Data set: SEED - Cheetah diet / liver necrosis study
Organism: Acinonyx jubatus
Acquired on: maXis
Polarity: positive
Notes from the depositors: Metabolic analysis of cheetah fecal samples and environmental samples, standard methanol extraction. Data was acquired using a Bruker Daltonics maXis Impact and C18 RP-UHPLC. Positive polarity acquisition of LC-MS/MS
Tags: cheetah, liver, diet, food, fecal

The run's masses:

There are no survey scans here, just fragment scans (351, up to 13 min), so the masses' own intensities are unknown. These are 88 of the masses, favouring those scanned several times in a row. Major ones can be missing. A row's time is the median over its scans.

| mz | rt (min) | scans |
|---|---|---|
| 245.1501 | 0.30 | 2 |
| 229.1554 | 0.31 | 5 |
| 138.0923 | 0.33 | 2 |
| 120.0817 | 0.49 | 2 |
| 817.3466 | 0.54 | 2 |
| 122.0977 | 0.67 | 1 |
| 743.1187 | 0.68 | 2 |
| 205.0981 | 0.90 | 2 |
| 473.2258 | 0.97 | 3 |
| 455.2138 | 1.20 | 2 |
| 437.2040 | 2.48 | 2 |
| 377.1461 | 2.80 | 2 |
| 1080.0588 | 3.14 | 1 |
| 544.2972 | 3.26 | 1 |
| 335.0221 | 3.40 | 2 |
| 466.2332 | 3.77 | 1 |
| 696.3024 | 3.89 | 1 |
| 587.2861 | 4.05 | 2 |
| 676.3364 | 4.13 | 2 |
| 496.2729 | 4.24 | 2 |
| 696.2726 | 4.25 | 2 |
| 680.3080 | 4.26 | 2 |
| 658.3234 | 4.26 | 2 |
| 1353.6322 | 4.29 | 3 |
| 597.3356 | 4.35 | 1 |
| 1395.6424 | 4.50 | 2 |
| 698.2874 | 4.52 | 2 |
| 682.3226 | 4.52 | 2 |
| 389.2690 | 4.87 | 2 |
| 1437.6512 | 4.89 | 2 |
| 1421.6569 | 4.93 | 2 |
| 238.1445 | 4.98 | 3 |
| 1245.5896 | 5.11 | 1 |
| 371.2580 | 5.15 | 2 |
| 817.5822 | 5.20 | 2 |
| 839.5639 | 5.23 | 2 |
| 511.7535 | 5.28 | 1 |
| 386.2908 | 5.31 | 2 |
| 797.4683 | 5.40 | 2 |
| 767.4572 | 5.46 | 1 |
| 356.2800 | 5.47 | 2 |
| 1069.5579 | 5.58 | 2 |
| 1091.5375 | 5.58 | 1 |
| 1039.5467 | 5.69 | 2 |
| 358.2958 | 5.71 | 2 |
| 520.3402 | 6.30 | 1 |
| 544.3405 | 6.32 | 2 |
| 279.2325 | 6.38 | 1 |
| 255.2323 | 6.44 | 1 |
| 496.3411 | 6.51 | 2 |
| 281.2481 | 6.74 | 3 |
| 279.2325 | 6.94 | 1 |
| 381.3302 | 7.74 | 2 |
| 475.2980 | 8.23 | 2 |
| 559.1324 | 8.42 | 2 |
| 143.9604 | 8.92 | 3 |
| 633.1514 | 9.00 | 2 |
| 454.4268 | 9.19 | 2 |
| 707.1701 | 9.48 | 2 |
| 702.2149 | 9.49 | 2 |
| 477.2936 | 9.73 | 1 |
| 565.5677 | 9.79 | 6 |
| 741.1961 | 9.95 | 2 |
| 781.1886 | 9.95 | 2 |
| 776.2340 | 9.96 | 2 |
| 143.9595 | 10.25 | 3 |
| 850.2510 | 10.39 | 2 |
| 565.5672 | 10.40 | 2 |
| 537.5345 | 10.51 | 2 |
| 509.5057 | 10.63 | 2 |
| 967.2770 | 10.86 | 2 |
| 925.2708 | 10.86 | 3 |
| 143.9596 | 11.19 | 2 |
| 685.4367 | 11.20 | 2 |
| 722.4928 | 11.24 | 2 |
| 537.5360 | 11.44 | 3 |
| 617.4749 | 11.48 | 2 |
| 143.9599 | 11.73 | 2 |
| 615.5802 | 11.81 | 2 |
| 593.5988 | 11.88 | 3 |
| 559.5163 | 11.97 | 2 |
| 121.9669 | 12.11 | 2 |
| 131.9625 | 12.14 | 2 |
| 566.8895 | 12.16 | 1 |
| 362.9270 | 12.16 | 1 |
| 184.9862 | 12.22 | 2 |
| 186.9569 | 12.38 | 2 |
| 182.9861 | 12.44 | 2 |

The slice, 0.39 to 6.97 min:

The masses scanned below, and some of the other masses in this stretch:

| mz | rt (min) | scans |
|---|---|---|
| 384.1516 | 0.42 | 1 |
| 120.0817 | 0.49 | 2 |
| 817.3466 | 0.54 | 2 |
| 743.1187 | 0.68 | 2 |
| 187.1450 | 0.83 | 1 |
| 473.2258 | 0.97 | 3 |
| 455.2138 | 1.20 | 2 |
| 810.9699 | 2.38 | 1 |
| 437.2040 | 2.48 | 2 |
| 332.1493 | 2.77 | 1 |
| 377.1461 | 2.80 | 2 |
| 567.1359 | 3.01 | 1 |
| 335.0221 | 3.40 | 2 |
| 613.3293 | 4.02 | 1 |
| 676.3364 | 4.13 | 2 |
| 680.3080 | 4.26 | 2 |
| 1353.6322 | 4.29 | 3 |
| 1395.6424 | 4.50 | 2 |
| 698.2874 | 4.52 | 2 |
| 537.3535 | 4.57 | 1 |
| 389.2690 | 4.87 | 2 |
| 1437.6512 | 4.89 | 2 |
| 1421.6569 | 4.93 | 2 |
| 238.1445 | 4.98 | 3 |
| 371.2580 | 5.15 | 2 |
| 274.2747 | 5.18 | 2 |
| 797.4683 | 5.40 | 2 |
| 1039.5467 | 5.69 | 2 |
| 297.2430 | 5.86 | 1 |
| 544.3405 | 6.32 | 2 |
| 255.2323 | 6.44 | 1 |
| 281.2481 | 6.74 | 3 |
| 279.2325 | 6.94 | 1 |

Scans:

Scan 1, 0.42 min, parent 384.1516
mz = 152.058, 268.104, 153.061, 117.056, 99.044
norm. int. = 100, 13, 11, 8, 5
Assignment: Ion formula probably C15H22N5O7+. Estimated probability 0.66. Likely class: Purine nucleosides.
Peaks: 268.104 = C10H14N5O4+ (loss of C5H8O3); 152.058 = C5H6N5O+; 99.044 = C5H7O2+
Ranked candidates for C15H21N5O7 [M+H]+: Nc1nc2c(ncn2C2CC(O)C(CO)O2)c(=O)n1C1CC(O)C(CO)O1 (in silico): 14%; not listed: 86%

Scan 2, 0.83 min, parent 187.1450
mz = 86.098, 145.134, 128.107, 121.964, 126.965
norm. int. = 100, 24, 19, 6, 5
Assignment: C9H19N2O2+; most likely C9H18N2O2 as [M+H]+. No structure assigned. Estimated probability 0.89.
Peaks: 145.134 = C7H17N2O+ (loss of C2H2O); 86.098 = C5H12N+ (loss of C4H7NO2)
Ranked candidates for C9H18N2O2 [M+H]+: N-(5-acetamidopentyl)acetamide, CC(=O)NCCCCCNC(C)=O: 46%; not listed: 54%

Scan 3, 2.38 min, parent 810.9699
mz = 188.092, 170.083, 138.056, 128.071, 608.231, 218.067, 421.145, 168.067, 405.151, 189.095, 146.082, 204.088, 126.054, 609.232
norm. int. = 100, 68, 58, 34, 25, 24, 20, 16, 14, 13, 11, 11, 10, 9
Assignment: Low-mass fragments fit 170.083 C8H12NO3+, 168.067 C8H10NO3+, 146.082 C6H12NO3+, 138.056 C7H8NO2+, 128.071 C6H10NO2+.

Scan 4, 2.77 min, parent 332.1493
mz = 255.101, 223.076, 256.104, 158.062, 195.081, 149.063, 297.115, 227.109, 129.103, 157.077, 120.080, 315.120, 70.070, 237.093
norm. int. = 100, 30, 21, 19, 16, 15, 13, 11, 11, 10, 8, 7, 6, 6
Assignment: Ion formula probably C18H22NO5+.

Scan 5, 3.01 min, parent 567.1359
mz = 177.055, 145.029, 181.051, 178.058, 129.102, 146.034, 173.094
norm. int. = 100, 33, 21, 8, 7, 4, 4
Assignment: Ion formula probably C25H27O15+. Estimated probability 0.66.
Peaks: 181.051 = C9H9O4+; 177.055 = C10H9O3+; 145.029 = C9H5O2+
Ranked candidates for C25H26O15 [M+H]+: COc1cc(C=CC(=O)OC(C(=O)O)C(O)C(O)C(OC(=O)c2cc(OC)c(O)c(OC)c2)C(=O)O)ccc1O (in silico): 13%; not listed: 87%

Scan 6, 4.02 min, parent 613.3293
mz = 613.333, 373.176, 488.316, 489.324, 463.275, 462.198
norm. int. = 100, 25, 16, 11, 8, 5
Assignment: Formula candidates: C32H50N2NaO6S+ 0.12.

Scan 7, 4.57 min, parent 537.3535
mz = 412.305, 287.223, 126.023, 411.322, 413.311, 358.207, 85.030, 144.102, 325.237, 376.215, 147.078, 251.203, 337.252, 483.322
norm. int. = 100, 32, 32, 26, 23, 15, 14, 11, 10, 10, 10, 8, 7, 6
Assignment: No confident match or formula.

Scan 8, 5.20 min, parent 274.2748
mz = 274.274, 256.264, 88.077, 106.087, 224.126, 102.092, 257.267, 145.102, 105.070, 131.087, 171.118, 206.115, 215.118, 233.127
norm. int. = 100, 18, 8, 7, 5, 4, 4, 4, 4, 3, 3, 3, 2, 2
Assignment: Composition C16H36NO2+; not identified further. Estimated probability 1.00.
Peaks: 274.274 = C16H36NO2+ (precursor); 256.264 = C16H34NO+ (loss of H2O); 106.087 = C4H12NO2+ (loss of C12H24); 102.092 = C5H12NO+ (loss of C11H24O); 88.077 = C4H10NO+ (loss of C12H26O)

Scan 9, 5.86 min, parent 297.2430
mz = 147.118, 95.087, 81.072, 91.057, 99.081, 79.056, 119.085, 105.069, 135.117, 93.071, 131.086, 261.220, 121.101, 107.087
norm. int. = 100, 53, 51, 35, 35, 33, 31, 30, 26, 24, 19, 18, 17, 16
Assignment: C18H33O3+; most likely C18H32O3 as [M+H]+. No structure assigned. A better scan would help confirm this. Estimated probability 0.74.
Peaks: 147.118 = C11H15+; 135.117 = C10H15+ (loss of C8H18O3); 131.086 = C10H11+; 119.085 = C9H11+; 99.081 = C6H11O+ (loss of C12H22O2); 95.087 = C7H11+; 93.071 = C7H9+

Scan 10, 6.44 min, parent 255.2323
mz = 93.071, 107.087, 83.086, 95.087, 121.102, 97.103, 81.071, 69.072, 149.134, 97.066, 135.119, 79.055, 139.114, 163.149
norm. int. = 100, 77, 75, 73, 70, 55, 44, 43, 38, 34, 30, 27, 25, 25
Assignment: Composition C16H31O2+; not identified further. A better scan would help confirm this. Estimated probability 0.98.
Peaks: 135.119 = C10H15+; 121.102 = C9H13+; 97.066 = C6H9O+ (loss of C10H22O); 95.087 = C7H11+ (loss of C9H20O2); 93.071 = C7H9+; 83.086 = C6H11+ (loss of C10H20O2); 81.071 = C6H9+ (loss of C10H22O2); 79.055 = C6H7+

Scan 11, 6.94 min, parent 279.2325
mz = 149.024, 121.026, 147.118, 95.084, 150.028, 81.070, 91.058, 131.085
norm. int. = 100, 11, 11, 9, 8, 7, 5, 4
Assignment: Ion formula probably C18H31O2+. Another ion of the same compound would help confirm this. Much of the strong signal is not assigned to this ion.

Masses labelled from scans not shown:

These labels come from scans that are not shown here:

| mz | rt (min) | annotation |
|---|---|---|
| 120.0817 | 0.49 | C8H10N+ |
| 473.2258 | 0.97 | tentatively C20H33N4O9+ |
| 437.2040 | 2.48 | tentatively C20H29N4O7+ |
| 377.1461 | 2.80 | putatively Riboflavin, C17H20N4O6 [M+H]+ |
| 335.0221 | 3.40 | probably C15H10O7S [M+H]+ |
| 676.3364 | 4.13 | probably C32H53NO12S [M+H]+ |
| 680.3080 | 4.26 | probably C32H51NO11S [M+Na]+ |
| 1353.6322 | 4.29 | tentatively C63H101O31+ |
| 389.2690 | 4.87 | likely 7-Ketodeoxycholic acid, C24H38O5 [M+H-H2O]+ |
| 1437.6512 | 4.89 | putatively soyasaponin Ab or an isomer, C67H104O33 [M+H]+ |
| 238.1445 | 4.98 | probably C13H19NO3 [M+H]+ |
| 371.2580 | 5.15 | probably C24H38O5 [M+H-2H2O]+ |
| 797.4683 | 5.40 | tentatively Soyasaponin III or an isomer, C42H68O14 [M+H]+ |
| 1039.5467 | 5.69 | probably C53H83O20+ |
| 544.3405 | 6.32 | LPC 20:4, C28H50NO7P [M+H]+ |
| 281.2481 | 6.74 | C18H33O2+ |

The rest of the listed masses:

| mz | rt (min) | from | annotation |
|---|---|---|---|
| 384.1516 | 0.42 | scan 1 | tentatively C15H22N5O7+ |
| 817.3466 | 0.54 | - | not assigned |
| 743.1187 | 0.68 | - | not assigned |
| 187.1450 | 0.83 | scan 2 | probably C9H18N2O2 [M+H]+ |
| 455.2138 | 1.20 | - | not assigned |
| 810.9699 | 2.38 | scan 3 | not assigned |
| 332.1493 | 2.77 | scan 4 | tentatively C18H22NO5+ |
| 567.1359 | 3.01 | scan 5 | tentatively C25H27O15+ |
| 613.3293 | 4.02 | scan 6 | not assigned |
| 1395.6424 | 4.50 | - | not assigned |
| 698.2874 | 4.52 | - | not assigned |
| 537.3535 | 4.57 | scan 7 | not assigned |
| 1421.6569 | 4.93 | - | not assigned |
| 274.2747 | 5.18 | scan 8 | C16H36NO2+ |
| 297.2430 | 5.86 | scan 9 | probably C18H32O3 [M+H]+ |
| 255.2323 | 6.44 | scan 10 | probably C16H31O2+ |
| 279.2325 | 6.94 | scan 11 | tentatively C18H31O2+ (the spectrum may be mixed) |